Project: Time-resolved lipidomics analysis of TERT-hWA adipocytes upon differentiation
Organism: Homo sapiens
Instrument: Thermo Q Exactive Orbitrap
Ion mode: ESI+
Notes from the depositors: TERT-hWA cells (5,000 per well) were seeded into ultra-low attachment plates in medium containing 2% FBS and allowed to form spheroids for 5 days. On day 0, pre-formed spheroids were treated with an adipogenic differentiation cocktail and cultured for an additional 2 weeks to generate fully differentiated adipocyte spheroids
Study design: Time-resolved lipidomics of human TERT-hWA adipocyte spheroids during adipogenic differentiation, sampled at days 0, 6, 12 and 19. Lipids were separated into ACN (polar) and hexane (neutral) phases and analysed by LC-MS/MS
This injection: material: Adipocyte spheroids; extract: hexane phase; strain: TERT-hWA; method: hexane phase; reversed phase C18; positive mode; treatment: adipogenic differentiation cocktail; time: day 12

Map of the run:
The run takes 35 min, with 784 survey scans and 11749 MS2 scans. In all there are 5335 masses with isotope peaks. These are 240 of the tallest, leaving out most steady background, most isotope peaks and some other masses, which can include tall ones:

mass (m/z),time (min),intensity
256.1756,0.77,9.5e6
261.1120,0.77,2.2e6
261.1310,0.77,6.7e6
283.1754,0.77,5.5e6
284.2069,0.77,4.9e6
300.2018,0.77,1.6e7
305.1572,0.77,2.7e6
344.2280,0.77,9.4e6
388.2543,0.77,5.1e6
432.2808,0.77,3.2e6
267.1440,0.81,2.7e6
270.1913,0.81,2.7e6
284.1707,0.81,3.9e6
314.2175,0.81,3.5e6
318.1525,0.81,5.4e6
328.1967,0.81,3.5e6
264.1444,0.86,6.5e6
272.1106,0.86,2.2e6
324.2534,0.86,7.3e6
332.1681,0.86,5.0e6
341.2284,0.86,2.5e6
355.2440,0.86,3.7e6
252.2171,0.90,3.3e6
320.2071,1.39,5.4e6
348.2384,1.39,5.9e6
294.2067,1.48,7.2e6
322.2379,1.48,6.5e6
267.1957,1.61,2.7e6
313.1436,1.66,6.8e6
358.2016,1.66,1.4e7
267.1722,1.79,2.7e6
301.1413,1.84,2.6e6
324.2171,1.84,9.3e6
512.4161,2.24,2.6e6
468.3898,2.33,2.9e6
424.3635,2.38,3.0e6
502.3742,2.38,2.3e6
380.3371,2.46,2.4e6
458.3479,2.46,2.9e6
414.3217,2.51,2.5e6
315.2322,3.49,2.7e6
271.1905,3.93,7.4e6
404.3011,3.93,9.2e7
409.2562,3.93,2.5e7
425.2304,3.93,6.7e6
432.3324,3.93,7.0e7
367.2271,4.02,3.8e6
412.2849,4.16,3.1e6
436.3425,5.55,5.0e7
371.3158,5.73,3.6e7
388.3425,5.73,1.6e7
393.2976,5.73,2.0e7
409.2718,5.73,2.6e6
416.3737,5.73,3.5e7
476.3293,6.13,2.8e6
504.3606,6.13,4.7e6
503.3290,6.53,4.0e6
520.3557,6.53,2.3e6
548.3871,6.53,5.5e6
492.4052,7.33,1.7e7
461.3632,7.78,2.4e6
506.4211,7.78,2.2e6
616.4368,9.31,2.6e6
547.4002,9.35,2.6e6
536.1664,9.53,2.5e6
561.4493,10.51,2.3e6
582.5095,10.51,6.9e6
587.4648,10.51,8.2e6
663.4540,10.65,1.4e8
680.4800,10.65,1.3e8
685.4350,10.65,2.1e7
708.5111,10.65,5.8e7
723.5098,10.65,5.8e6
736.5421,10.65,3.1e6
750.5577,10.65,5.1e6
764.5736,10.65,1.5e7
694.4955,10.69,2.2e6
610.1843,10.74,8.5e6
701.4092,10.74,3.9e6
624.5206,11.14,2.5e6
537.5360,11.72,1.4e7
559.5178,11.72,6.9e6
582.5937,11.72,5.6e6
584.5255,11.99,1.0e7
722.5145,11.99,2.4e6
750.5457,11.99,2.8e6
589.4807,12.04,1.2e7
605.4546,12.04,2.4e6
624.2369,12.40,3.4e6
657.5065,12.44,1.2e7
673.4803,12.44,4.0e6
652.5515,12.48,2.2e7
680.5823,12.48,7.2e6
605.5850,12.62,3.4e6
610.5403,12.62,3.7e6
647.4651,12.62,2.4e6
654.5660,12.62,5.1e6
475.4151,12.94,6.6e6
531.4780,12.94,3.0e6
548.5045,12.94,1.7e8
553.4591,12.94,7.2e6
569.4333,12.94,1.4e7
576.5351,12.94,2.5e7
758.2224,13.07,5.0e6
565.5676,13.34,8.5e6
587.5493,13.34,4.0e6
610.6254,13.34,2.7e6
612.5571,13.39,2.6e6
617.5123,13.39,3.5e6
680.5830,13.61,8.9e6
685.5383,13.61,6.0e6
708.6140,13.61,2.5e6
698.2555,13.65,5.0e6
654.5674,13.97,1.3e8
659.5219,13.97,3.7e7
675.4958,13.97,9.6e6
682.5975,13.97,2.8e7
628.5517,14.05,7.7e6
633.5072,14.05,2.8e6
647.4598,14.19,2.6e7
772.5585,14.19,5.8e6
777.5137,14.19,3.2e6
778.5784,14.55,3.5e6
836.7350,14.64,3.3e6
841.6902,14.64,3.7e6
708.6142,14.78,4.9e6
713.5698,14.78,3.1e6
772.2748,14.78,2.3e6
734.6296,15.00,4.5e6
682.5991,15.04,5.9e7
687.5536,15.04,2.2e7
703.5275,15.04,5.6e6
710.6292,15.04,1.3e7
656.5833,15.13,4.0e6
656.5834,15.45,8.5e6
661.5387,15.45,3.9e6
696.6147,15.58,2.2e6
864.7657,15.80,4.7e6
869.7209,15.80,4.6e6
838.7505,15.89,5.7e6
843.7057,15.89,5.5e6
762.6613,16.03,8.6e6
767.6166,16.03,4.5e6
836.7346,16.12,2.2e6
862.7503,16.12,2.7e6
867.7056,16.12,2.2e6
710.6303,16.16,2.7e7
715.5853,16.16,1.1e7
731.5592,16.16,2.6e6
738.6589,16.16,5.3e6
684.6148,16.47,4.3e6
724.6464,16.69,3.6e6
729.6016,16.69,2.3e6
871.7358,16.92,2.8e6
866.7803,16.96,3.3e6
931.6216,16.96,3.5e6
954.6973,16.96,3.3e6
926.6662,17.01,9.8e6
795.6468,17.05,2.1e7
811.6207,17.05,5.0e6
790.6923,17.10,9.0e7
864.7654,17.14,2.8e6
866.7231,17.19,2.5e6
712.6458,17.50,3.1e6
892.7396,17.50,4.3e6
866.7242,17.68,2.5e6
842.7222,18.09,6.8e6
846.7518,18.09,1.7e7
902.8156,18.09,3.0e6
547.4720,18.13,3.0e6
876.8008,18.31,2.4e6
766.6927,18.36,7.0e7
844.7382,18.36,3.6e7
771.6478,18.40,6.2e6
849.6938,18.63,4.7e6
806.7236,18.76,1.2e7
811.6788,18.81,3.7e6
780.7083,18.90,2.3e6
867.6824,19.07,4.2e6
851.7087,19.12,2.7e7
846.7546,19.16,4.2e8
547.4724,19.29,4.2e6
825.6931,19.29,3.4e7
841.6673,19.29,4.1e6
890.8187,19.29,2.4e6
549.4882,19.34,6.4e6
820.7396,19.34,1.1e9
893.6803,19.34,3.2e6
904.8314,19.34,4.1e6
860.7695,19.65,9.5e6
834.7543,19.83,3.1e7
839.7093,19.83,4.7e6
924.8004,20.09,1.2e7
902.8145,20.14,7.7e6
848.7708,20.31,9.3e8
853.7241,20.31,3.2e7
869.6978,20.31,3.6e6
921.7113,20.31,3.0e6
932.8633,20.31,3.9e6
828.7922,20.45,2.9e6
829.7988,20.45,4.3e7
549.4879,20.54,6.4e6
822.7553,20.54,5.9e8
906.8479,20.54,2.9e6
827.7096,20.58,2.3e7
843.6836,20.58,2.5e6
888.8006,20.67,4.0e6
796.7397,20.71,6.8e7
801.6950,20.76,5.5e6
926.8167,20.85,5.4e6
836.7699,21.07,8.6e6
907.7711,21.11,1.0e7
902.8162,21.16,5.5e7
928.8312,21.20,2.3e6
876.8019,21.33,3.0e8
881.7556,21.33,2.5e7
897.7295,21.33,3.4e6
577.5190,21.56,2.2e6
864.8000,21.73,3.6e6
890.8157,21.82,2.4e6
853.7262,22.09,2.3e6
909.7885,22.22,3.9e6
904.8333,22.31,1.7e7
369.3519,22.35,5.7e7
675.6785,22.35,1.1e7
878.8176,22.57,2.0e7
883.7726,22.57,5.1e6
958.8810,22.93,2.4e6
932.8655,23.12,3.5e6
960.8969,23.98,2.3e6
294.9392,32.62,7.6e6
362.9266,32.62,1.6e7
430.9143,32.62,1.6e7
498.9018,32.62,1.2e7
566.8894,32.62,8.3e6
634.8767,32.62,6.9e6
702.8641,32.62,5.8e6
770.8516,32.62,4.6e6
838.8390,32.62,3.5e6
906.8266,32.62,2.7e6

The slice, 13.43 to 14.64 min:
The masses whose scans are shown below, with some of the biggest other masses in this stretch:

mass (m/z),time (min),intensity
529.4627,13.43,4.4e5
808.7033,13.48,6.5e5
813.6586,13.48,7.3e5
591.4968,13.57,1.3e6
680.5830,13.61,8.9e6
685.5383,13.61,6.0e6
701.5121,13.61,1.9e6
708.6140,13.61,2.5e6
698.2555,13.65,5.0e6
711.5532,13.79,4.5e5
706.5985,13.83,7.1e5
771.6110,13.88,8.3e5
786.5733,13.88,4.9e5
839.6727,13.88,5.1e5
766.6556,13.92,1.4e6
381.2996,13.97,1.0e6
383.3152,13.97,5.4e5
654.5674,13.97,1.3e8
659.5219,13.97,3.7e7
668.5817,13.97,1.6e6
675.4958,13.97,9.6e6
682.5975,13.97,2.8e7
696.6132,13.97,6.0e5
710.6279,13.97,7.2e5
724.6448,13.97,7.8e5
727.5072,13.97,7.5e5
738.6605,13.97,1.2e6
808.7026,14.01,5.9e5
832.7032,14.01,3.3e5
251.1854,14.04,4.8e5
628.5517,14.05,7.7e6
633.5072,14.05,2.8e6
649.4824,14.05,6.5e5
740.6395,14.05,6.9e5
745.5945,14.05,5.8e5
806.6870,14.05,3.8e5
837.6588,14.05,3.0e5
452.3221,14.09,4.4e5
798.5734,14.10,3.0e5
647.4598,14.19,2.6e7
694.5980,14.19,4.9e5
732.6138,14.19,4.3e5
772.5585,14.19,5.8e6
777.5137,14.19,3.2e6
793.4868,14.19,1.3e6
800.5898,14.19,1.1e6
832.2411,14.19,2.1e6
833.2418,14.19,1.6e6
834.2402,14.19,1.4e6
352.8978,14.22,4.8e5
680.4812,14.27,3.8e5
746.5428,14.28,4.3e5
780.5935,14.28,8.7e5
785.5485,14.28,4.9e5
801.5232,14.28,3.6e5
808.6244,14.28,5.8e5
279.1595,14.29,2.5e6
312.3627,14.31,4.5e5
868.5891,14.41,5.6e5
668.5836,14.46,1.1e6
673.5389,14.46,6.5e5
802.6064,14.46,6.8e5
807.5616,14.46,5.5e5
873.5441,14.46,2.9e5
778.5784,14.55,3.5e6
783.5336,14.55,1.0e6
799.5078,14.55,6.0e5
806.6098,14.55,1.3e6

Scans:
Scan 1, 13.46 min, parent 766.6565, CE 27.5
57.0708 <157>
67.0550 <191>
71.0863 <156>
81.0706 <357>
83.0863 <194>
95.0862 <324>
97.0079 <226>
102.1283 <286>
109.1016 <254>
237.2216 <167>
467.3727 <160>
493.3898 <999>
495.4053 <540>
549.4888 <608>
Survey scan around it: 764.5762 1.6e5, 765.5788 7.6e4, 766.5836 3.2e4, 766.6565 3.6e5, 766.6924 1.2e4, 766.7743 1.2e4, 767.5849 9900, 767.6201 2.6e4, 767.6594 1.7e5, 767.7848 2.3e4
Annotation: Composition C46H88NO7+; not identified further. Likely class: Glycerolipids. This scan alone may not settle the call.
Annotated peaks: 57.0708 C4H9+; 67.0550 C5H7+; 71.0863 C5H11+; 81.0706 C6H9+; 83.0863 C6H11+; 95.0862 C7H11+; 109.1016 C8H13+; 237.2216 C16H29O+; 493.3898 C30H53O5+; 495.4053 C30H55O5+; 549.4888 C35H65O4+

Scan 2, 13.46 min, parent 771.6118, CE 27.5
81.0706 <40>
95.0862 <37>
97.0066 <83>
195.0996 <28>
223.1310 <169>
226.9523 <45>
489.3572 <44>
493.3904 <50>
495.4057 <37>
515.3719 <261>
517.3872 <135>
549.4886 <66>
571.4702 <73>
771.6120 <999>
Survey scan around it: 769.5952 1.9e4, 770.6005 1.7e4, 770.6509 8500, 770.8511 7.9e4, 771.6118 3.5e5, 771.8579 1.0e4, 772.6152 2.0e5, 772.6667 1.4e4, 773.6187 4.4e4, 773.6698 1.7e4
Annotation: Best ion formula, uncertain: C46H84NaO7+.
Annotated peaks: 81.0706 C6H9+; 95.0862 C7H11+; 195.0996 C9H16NaO3+; 223.1310 C11H20NaO3+; 489.3572 C28H50NaO5+; 515.3719 C30H52NaO5+; 517.3872 C30H54NaO5+; 571.4702 C35H64NaO4+; 771.6120 C46H84NaO7+ precursor

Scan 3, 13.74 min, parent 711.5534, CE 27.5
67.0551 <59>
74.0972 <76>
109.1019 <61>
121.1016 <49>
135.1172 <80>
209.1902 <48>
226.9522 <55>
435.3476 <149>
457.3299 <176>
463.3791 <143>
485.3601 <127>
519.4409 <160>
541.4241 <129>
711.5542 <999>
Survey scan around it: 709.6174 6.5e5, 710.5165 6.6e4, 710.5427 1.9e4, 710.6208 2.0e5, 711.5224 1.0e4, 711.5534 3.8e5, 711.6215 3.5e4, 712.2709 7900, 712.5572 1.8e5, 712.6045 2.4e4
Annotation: Best ion formula, uncertain: C43H76NaO6+.
Annotated peaks: 67.0551 C5H7+; 109.1019 C8H13+; 121.1016 C9H13+; 135.1172 C10H15+; 209.1902 C14H25O+; 457.3299 C27H46NaO4+; 519.4409 C31H60NaO4+; 541.4241 C33H58NaO4+; 711.5542 C43H76NaO6+ precursor

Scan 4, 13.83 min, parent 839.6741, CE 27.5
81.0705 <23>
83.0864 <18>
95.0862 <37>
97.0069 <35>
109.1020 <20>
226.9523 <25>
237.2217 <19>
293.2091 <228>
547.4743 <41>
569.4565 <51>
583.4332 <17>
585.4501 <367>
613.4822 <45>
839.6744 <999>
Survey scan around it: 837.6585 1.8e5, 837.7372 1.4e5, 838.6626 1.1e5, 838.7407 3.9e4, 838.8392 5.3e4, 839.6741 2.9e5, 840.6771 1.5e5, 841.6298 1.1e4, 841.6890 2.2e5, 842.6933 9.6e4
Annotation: Best ion formula, uncertain: C51H92NaO7+.
Annotated peaks: 81.0705 C6H9+; 83.0864 C6H11+; 95.0862 C7H11+; 109.1020 C8H13+; 237.2217 C16H29O+; 293.2091 C16H30NaO3+; 569.4565 C35H62NaO4+; 585.4501 C35H62NaO5+; 613.4822 C37H66NaO5+; 839.6744 C51H92NaO7+ precursor

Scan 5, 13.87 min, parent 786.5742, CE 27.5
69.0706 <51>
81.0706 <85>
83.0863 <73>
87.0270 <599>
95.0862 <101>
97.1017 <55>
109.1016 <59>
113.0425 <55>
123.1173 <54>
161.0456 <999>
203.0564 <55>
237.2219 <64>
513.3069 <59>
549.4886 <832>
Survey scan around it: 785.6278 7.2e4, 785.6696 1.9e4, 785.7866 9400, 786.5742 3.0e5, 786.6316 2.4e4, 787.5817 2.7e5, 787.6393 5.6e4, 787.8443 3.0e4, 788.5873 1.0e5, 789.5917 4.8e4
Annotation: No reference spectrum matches. Formula: undetermined. By mass alone: 123.1173 C9H15+, 109.1016 C8H13+, 97.1017 C7H13+, 95.0862 C7H11+, 83.0863 C6H11+, 81.0706 C6H9+, 69.0706 C5H9+.

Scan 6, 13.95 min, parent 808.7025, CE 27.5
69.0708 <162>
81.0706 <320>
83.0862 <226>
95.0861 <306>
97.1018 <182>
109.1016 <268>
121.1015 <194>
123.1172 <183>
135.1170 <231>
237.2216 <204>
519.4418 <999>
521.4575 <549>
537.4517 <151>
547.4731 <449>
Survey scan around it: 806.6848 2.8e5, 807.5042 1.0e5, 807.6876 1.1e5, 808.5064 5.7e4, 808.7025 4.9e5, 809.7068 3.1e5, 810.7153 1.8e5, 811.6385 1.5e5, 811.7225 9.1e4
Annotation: Best ion formula, uncertain: C49H94NO7+.
Annotated peaks: 69.0708 C5H9+; 81.0706 C6H9+; 83.0862 C6H11+; 95.0861 C7H11+; 97.1018 C7H13+; 109.1016 C8H13+; 121.1015 C9H13+; 123.1172 C9H15+; 135.1170 C10H15+; 237.2216 C16H29O+; 519.4418 C33H59O4+; 521.4575 C33H61O4+; 537.4517 C33H61O5+; 547.4731 C35H63O4+

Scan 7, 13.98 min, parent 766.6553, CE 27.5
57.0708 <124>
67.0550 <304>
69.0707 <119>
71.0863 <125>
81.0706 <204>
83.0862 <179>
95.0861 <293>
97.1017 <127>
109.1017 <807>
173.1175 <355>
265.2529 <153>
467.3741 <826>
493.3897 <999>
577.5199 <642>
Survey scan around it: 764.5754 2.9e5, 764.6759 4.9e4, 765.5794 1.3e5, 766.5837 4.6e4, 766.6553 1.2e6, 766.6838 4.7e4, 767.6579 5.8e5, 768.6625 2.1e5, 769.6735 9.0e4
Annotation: Best ion formula, uncertain: C46H88NO7+.
Annotated peaks: 57.0708 C4H9+; 67.0550 C5H7+; 69.0707 C5H9+; 71.0863 C5H11+; 81.0706 C6H9+; 83.0862 C6H11+; 95.0861 C7H11+; 97.1017 C7H13+; 109.1017 C8H13+; 173.1175 C9H17O3+; 265.2529 C18H33O+; 467.3741 C28H51O5+; 493.3897 C30H53O5+; 577.5199 C37H69O4+

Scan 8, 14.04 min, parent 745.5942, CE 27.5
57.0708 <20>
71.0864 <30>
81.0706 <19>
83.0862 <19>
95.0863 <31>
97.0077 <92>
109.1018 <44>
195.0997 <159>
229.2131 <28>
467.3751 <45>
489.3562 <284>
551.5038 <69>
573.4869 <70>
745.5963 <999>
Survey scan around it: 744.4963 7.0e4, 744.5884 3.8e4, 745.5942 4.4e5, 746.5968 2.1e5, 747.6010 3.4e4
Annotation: C44H82NaO7+; most likely C44H82O7 as [M+Na]+. No structure assigned. Likely class: Glycerolipids.
Candidates for C44H82O7 [M+Na]+, with the chance of each: CCCCCCCCCCCCCCCC(=O)OCC(COC(=O)CCCCCCCCCCCCCCC)OC(=O)CC(C)C(C)C(C)C=O, p=17%; not listed, p=83%
Annotated peaks: 57.0708 C4H9+; 71.0864 C5H11+; 81.0706 C6H9+; 83.0862 C6H11+; 95.0863 C7H11+; 109.1018 C8H13+; 195.0997 C9H16NaO3+; 467.3751 C28H51O5+; 489.3562 C28H50NaO5+; 573.4869 C35H66NaO4+; 745.5963 C44H82NaO7+ precursor

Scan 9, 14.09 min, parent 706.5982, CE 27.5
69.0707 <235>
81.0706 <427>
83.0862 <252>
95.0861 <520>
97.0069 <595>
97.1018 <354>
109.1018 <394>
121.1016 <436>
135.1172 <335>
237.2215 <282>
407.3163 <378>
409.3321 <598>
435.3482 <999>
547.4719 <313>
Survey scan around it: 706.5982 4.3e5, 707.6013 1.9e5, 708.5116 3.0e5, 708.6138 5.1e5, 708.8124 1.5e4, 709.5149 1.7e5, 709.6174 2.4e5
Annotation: Level 3: TG 40:3 | C43H76O6 | [M+NH4]+.
Annotated peaks: 69.0707 C5H9+; 81.0706 C6H9+; 83.0862 C6H11+; 95.0861 C7H11+; 97.1018 C7H13+; 109.1018 C8H13+; 121.1016 C9H13+; 135.1172 C10H15+; 237.2215 C16H29O+; 407.3163 C25H43O4+; 409.3321 C25H45O4+; 435.3482 C27H47O4+

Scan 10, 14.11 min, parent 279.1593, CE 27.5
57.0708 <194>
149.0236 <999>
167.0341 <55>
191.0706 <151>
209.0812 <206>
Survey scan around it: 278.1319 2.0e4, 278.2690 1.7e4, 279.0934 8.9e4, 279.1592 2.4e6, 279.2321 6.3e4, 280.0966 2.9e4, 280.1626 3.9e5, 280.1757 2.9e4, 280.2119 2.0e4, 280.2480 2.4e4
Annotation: C16H23O4+; most likely C16H22O4 as [M+H]+. No structure assigned. Likely class: Benzene and substituted derivatives.
Candidates for C16H22O4 [M+H]+, with the chance of each: 2-O-pentan-2-yl 1-O-propyl benzene-1,2-dicarboxylate, CCCOC(=O)c1ccccc1C(=O)OC(C)CCC, p=6%; Dibutyl phthalate, CCCCOC(=O)c1ccccc1C(=O)OCCCC, p=4%; Diisobutyl phthalate, CC(C)COC(=O)c1ccccc1C(=O)OCC(C)C, p=3%; not listed, p=87%
Annotated peaks: 57.0708 C4H9+; 149.0236 C8H5O3+; 167.0341 C8H7O4+; 191.0706 C11H11O3+ (C5H12O lost); 209.0812 C11H13O4+ (C5H10 lost)

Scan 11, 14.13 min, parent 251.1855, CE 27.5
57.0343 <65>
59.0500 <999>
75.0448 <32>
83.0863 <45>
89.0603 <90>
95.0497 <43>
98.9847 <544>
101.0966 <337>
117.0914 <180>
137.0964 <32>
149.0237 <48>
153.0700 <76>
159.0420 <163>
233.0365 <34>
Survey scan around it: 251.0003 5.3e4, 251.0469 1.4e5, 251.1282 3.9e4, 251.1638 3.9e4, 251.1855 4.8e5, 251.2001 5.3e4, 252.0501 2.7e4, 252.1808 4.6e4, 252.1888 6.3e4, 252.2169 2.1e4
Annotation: C12H27O5+; most likely C12H26O5 as [M+H]+. No structure assigned. Likely class: Organooxygen compounds.
Candidates for C12H26O5 [M+H]+, with the chance of each: Tetrapropylene glycol, CC(O)COC(C)COC(C)COC(C)CO, p=31%; 1-[2-[2-(2-hydroxypropoxy)propoxy]propoxy]propan-2-ol, CC(O)COCC(C)OCC(C)OCC(C)O, p=6%; 3-[3-[3-(3-hydroxypropoxy)propoxy]propoxy]propan-1-ol, OCCCOCCCOCCCOCCCO, p=5%; CC(O)COC(C)COCC(C)OCC(C)O, p=3%; not listed, p=55%
Annotated peaks: 57.0343 C3H5O+; 59.0500 C3H7O+; 83.0863 C6H11+; 89.0603 C4H9O2+; 95.0497 C6H7O+; 101.0966 C6H13O+; 117.0914 C6H13O2+

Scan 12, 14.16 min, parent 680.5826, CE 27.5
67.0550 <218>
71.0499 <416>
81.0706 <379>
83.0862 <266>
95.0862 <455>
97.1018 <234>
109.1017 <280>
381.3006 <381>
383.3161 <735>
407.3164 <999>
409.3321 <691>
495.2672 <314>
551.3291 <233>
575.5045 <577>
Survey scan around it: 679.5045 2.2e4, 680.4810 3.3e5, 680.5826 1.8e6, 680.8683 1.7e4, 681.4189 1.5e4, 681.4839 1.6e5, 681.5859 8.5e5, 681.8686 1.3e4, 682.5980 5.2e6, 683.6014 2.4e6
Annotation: [M+NH4]+ of TG 38:2, C41H74O6 (rule-based lipid annotation).
Annotated peaks: 67.0550 C5H7+; 71.0499 C4H7O+; 81.0706 C6H9+; 83.0862 C6H11+; 95.0862 C7H11+; 97.1018 C7H13+; 109.1017 C8H13+; 381.3006 C23H41O4+; 383.3161 C23H43O4+; 407.3164 C25H43O4+; 409.3321 C25H45O4+; 575.5045 C37H67O4+

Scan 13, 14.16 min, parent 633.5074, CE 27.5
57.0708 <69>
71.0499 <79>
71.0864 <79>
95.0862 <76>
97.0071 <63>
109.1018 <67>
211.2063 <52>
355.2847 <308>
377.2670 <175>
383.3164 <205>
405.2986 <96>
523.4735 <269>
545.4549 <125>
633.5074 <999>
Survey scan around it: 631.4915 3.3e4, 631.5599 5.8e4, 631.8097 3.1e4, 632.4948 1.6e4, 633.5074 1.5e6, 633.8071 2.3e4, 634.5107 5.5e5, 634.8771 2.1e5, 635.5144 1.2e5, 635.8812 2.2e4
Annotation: C37H70NaO6+; most likely C37H70O6 as [M+Na]+. No structure assigned. Likely class: Glycerolipids.
Annotated peaks: 57.0708 C4H9+; 71.0499 C4H7O+; 71.0864 C5H11+; 95.0862 C7H11+; 109.1018 C8H13+; 211.2063 C14H27O+; 377.2670 C21H38NaO4+; 405.2986 C23H42NaO4+; 545.4549 C33H62NaO4+ (C4H8O2 lost); 633.5074 C37H70NaO6+ precursor

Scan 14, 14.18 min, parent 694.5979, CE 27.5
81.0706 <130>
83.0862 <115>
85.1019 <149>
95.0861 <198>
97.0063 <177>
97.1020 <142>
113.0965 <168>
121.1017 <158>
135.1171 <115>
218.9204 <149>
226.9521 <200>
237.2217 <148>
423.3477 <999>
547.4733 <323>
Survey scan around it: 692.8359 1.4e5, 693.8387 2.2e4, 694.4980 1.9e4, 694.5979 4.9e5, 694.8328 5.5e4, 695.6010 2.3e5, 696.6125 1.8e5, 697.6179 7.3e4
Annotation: [M+NH4]+ of TG 39:2, C42H76O6 (rule-based lipid annotation).
Annotated peaks: 81.0706 C6H9+; 83.0862 C6H11+; 85.1019 C6H13+; 95.0861 C7H11+; 97.1020 C7H13+; 113.0965 C7H13O+; 121.1017 C9H13+; 135.1171 C10H15+; 237.2217 C16H29O+; 423.3477 C26H47O4+; 547.4733 C35H63O4+

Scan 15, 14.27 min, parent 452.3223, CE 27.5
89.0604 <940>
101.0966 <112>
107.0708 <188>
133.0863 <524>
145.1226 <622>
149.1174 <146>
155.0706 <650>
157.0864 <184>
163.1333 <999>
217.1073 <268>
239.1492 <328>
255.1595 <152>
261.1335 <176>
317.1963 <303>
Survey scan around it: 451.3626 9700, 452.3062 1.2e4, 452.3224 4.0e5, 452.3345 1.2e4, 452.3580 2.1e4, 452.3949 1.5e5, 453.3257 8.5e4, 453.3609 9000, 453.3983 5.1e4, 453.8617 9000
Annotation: [M+NH4]+ of C22H42O8, probably Bis[2-(2-butoxyethoxy)ethyl] hexandioate, CCCCOCCOCCOC(=O)CCCCC(=O)OCCOCCOCCCC.
Candidates for C22H42O8 [M+NH4]+, with the chance of each: Bis[2-(2-butoxyethoxy)ethyl] hexandioate, CCCCOCCOCCOC(=O)CCCCC(=O)OCCOCCOCCCC, p=72%; not listed, p=28%
Annotated peaks: 89.0604 C4H9O2+; 101.0966 C6H13O+ (piece *CCOCCCC); 107.0708 C4H11O3+; 133.0863 C6H13O3+; 145.1226 C8H17O2+ (piece *CCOCCOCCCC); 149.1174 C7H17O3+; 155.0706 C8H11O3+; 157.0864 C8H13O3+; 163.1333 C8H19O3+ (piece *OCCOCCOCCCC); 217.1073 C10H17O5+; 239.1492 C10H23O6+

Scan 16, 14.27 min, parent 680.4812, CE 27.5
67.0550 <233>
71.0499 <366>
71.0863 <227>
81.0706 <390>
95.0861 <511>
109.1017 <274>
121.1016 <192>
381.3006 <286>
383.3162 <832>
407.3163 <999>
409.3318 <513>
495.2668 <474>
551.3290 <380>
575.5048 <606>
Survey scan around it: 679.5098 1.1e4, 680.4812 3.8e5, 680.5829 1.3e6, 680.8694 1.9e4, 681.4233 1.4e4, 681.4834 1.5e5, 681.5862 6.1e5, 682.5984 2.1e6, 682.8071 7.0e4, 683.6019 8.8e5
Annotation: Composition C42H67NO4P+; not identified further. Another ion of the same compound would help confirm this. The spectrum may be mixed.
Annotated peaks: 67.0550 C5H7+; 71.0499 C4H7O+; 71.0863 C5H11+; 81.0706 C6H9+; 95.0861 C7H11+; 109.1017 C8H13+; 121.1016 C9H13+; 495.2668 C30H40O4P+; 551.3290 C34H48O4P+

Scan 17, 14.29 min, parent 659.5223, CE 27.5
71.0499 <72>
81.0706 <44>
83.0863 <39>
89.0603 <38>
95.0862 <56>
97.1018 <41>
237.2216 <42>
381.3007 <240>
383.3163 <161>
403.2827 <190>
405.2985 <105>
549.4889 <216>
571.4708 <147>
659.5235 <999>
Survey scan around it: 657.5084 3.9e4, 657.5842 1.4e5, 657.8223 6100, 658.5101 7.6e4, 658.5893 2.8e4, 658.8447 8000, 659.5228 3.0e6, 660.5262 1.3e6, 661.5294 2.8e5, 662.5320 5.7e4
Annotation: Best ion formula, uncertain: C39H72NaO6+.
Annotated peaks: 71.0499 C4H7O+; 81.0706 C6H9+; 83.0863 C6H11+; 95.0862 C7H11+; 97.1018 C7H13+; 237.2216 C16H29O+; 403.2827 C23H40NaO4+; 405.2985 C23H42NaO4+; 571.4708 C35H64NaO4+ (C4H8O2 lost); 659.5235 C39H72NaO6+ precursor

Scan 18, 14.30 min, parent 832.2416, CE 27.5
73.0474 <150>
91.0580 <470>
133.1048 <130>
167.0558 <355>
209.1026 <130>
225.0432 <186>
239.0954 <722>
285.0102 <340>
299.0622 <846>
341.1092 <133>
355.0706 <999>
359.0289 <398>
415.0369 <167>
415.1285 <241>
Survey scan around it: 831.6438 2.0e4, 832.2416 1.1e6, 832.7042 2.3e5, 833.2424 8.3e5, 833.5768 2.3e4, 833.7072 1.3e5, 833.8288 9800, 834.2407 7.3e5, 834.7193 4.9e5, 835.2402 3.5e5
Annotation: Likely siloxane background ion.

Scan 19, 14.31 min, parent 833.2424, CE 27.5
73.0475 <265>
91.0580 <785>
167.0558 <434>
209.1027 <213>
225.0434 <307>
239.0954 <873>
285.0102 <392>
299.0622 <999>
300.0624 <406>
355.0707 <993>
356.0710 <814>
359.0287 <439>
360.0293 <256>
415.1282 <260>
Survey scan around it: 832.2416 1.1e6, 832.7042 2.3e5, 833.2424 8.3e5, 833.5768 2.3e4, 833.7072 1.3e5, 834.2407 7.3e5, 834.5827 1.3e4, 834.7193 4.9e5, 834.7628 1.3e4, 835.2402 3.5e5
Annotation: Likely siloxane background ion.

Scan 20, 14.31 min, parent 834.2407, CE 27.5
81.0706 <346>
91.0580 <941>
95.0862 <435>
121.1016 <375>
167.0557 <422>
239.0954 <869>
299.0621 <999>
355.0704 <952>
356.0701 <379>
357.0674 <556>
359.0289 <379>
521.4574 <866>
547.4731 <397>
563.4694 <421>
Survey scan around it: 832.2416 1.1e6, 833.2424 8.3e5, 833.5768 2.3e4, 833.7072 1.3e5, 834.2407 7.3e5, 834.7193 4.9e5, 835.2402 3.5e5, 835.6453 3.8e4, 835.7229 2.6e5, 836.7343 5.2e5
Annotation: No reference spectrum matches. Formula: undetermined. By mass alone: 121.1016 C9H13+, 95.0862 C7H11+, 81.0706 C6H9+.

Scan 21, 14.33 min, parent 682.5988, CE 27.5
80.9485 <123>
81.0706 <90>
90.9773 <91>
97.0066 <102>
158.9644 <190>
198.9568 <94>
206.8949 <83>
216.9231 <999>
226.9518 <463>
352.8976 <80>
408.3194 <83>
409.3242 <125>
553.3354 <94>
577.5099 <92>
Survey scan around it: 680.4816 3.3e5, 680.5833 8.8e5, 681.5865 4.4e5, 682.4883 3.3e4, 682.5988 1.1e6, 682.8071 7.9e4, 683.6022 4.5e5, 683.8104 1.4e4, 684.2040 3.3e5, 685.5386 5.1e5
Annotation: Likely inorganic or metal-containing ion.

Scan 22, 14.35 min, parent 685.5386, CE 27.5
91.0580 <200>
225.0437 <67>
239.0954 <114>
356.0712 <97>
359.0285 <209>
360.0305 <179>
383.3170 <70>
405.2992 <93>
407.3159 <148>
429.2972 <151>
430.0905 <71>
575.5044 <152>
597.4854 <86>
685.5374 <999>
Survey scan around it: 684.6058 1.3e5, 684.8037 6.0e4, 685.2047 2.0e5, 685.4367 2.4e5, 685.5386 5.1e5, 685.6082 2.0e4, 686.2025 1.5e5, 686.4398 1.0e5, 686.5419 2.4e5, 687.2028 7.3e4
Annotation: Comes out with scan 12, and the two masses fit one molecule, C41H74O6, as [M+NH4]+ there and [M+Na]+ here. The ion is then C41H74NaO6+.

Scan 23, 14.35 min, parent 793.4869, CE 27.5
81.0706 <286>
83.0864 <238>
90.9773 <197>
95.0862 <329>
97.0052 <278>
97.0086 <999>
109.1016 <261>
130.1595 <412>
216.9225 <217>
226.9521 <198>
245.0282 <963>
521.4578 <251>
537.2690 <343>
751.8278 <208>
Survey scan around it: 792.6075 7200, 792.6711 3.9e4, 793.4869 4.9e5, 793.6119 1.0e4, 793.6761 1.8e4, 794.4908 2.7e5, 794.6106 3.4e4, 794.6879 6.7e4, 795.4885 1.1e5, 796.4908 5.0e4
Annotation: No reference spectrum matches. Formula: undetermined. By mass alone: 130.1595 C8H20N+, 109.1016 C8H13+, 95.0862 C7H11+, 83.0864 C6H11+, 81.0706 C6H9+.

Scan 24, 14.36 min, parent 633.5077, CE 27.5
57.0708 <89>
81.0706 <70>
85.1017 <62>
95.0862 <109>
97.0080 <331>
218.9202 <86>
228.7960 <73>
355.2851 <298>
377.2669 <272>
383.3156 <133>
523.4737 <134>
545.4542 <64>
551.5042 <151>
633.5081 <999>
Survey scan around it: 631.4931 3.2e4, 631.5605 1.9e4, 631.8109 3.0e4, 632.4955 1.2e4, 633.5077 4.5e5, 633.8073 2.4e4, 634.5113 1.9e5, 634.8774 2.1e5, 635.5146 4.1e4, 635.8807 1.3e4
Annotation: Composition C37H70NaO6+; not identified further. Likely class: Glycerolipids.
Annotated peaks: 57.0708 C4H9+; 81.0706 C6H9+; 85.1017 C6H13+; 95.0862 C7H11+; 355.2851 C21H39O4+; 377.2669 C21H38NaO4+; 383.3156 C21H44NaO4+; 545.4542 C33H62NaO4+ (C4H8O2 lost); 633.5081 C37H70NaO6+ precursor

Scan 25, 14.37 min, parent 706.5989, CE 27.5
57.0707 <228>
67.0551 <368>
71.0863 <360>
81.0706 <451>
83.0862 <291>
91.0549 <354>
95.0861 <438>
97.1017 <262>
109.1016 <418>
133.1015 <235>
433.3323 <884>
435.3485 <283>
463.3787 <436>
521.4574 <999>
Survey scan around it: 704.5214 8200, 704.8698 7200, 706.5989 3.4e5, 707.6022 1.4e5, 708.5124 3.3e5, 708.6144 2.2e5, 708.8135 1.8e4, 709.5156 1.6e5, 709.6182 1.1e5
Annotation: Lipid: TG 40:3 (C43H76O6, [M+NH4]+). Only the total of carbons and double bonds is known.
Annotated peaks: 57.0707 C4H9+; 67.0551 C5H7+; 71.0863 C5H11+; 81.0706 C6H9+; 83.0862 C6H11+; 91.0549 C7H7+; 95.0861 C7H11+; 97.1017 C7H13+; 109.1016 C8H13+; 133.1015 C10H13+; 433.3323 C27H45O4+; 435.3485 C27H47O4+; 463.3787 C29H51O4+; 521.4574 C33H61O4+

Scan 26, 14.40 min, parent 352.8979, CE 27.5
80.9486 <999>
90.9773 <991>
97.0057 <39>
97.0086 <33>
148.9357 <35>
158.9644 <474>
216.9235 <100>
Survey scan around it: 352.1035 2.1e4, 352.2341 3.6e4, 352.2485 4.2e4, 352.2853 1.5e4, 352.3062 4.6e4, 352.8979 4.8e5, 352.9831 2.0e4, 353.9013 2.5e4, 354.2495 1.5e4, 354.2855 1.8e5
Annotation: Likely inorganic or metal-containing ion.

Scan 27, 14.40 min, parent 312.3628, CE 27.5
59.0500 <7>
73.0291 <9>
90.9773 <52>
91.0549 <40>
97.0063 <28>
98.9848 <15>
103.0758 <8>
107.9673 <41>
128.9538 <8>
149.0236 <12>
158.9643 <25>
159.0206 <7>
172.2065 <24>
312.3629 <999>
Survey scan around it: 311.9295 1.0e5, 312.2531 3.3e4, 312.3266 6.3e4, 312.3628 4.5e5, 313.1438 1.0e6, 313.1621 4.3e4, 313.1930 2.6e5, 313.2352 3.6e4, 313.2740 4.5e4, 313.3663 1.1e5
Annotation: Best ion formula, uncertain: C21H46N+. The call may need more than this one scan.

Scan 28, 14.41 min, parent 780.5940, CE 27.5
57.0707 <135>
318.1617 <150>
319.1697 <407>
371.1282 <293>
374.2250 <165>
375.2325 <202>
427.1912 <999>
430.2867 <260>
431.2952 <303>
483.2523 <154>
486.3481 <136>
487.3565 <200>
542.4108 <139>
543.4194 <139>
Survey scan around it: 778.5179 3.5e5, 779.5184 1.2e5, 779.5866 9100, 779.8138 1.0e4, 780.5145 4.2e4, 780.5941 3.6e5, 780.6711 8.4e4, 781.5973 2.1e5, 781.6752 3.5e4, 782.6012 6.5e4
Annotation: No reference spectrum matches. Formula: undetermined. By mass alone: 57.0707 C4H9+.

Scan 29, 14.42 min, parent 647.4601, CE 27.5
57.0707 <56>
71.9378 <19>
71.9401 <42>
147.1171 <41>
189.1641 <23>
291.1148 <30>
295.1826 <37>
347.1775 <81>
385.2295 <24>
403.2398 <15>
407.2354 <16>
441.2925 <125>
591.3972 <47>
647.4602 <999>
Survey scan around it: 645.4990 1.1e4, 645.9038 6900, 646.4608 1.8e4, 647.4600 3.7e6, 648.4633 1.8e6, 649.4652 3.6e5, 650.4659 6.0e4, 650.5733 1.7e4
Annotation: [M+H]+ of C42H63O3P; best candidate, uncertain: Irgafos 168, CC(C)(C)c1ccc(OP(Oc2ccc(C(C)(C)C)cc2C(C)(C)C)Oc2ccc(C(C)(C)C)cc2C(C)(C)C)c(C(C)(C)C)c1. Likely class: Benzene and substituted derivatives.
Candidates for C42H63O3P [M+H]+, with the chance of each: Irgafos 168, CC(C)(C)c1ccc(OP(Oc2ccc(C(C)(C)C)cc2C(C)(C)C)Oc2ccc(C(C)(C)C)cc2C(C)(C)C)c(C(C)(C)C)c1, p=61%; tris(3,5-ditert-butylphenyl) phosphite, CC(C)(C)c1cc(OP(Oc2cc(C(C)(C)C)cc(C(C)(C)C)c2)Oc2cc(C(C)(C)C)cc(C(C)(C)C)c2)cc(C(C)(C)C)c1, p=7%; not listed, p=32%
Annotated peaks: 57.0707 C4H9+; 147.1171 C11H15+; 189.1641 C14H21+; 291.1148 C16H20O3P+; 347.1775 C20H28O3P+; 591.3972 C38H56O3P+ (C4H8 lost); 647.4602 C42H64O3P+ precursor

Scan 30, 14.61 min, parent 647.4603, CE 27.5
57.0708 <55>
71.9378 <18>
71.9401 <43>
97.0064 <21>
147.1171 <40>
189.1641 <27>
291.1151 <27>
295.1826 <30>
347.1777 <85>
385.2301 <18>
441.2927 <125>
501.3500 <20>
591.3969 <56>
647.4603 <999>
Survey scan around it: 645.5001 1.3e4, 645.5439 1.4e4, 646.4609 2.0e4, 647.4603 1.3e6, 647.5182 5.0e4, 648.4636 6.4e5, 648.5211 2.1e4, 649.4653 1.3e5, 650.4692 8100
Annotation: [M+H]+ of C42H63O3P; best candidate, uncertain: Irgafos 168, CC(C)(C)c1ccc(OP(Oc2ccc(C(C)(C)C)cc2C(C)(C)C)Oc2ccc(C(C)(C)C)cc2C(C)(C)C)c(C(C)(C)C)c1. Likely class: Benzene and substituted derivatives.
Candidates for C42H63O3P [M+H]+, with the chance of each: Irgafos 168, CC(C)(C)c1ccc(OP(Oc2ccc(C(C)(C)C)cc2C(C)(C)C)Oc2ccc(C(C)(C)C)cc2C(C)(C)C)c(C(C)(C)C)c1, p=61%; tris(3,5-ditert-butylphenyl) phosphite, CC(C)(C)c1cc(OP(Oc2cc(C(C)(C)C)cc(C(C)(C)C)c2)Oc2cc(C(C)(C)C)cc(C(C)(C)C)c2)cc(C(C)(C)C)c1, p=7%; not listed, p=32%
Annotated peaks: 57.0708 C4H9+; 147.1171 C11H15+; 189.1641 C14H21+; 291.1151 C16H20O3P+; 347.1777 C20H28O3P+; 501.3500 C31H50O3P+; 591.3969 C38H56O3P+ (C4H8 lost); 647.4603 C42H64O3P+ precursor

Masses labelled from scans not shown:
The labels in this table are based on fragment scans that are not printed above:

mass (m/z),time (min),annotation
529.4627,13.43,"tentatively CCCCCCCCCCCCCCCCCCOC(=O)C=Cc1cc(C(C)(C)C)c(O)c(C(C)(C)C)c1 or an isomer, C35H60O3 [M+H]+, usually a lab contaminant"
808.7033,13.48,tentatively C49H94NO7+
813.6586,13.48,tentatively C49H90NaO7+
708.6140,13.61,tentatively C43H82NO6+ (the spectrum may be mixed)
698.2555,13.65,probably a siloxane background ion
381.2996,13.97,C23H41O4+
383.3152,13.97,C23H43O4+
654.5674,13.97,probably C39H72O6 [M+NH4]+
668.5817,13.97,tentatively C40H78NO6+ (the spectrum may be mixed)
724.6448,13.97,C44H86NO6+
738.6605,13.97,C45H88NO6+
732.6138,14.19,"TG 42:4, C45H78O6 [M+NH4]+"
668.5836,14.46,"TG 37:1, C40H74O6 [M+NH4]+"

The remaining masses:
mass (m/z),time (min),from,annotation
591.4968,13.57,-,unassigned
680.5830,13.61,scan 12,"TG 38:2, C41H74O6 [M+NH4]+"
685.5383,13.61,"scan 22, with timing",probably [M+Na]+ of the molecule that gives 680.5830 (TG 38:2)
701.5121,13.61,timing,probably [M+K]+ of the molecule that gives 680.5830 (TG 38:2)
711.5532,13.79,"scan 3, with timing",probably [M+Na]+ of the molecule that gives 706.5985 (TG 40:3)
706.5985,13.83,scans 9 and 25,"TG 40:3, C43H76O6 [M+NH4]+"
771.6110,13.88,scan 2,tentatively C46H84NaO7+
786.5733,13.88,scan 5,unassigned
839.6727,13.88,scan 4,tentatively C51H92NaO7+
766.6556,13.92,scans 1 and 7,probably C46H88NO7+
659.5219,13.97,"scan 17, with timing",probably [M+Na]+ of the molecule that gives 654.5674 (C39H72O6)
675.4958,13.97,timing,probably [M+K]+ of the molecule that gives 654.5674 (C39H72O6)
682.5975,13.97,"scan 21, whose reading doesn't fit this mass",unassigned
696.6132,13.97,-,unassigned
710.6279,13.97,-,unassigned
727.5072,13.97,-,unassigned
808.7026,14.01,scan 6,tentatively C49H94NO7+
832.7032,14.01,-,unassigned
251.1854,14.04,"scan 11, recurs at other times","probably C12H26O5 [M+H]+ (perhaps background, or a peak's tail)"
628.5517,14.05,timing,probably [M+NH4]+ of the molecule that gives 633.5072 (C37H70O6)
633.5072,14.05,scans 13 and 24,probably C37H70O6 [M+Na]+
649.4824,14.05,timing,probably [M+K]+ of the molecule that gives 633.5072 (C37H70O6)
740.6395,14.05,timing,probably [M+NH4]+ of the molecule that gives 745.5945 (C44H82O7)
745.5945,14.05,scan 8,probably C44H82O7 [M+Na]+
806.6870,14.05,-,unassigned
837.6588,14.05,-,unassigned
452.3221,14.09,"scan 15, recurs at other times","likely Bis[2-(2-butoxyethoxy)ethyl] hexandioate, C22H42O8 [M+NH4]+, usually a lab contaminant (perhaps background, or a peak's tail)"
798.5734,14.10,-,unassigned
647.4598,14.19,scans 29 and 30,"tentatively Irgafos 168, C42H63O3P [M+H]+, usually a lab contaminant"
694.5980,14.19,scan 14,"TG 39:2, C42H76O6 [M+NH4]+"
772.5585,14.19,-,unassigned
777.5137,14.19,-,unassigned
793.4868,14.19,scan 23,unassigned
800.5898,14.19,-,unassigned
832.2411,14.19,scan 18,probably a siloxane background ion
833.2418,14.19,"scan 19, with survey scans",probably an isotope peak of 832.2411
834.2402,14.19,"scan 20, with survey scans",probably an isotope peak of 832.2411
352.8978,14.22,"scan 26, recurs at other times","probably an inorganic or metal-containing ion (perhaps background, or a peak's tail)"
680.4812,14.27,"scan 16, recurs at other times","probably C42H67NO4P+ (the spectrum may be mixed) (perhaps background, or a peak's tail)"
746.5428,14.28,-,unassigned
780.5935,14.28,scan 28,unassigned
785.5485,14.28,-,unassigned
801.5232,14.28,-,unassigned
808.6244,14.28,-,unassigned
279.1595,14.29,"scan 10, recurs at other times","probably C16H22O4 [M+H]+ (perhaps background, or a peak's tail)"
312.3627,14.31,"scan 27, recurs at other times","tentatively C21H46N+ (perhaps background, or a peak's tail)"
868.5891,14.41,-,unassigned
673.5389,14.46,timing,probably [M+Na]+ of the molecule that gives 668.5836 (TG 37:1)
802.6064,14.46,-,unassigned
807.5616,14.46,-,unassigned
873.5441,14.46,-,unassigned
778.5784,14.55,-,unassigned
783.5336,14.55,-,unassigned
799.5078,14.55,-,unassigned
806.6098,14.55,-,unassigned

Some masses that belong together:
- At 13.61 min, 3 masses probably come from one molecule, TG 38:2 (C41H74O6): 680.5830 [M+NH4]+, 685.5383 [M+Na]+ and 701.5121 [M+K]+.
- At 13.83 min, 2 masses probably come from one molecule, TG 40:3 (C43H76O6): 706.5985 [M+NH4]+ and 711.5532 [M+Na]+.
- At 13.97 min, 3 masses probably come from one molecule, C39H72O6: 654.5674 [M+NH4]+, 659.5219 [M+Na]+ and 675.4958 [M+K]+.
- At 14.05 min, 3 masses probably come from one molecule, C37H70O6: 633.5072 [M+Na]+, 628.5517 [M+NH4]+ and 649.4824 [M+K]+.
- At 14.05 min, 2 masses probably come from one molecule, C44H82O7: 745.5945 [M+Na]+ and 740.6395 [M+NH4]+.
- At 14.46 min, 2 masses probably come from one molecule, TG 37:1 (C40H74O6): 668.5836 [M+NH4]+ and 673.5389 [M+Na]+.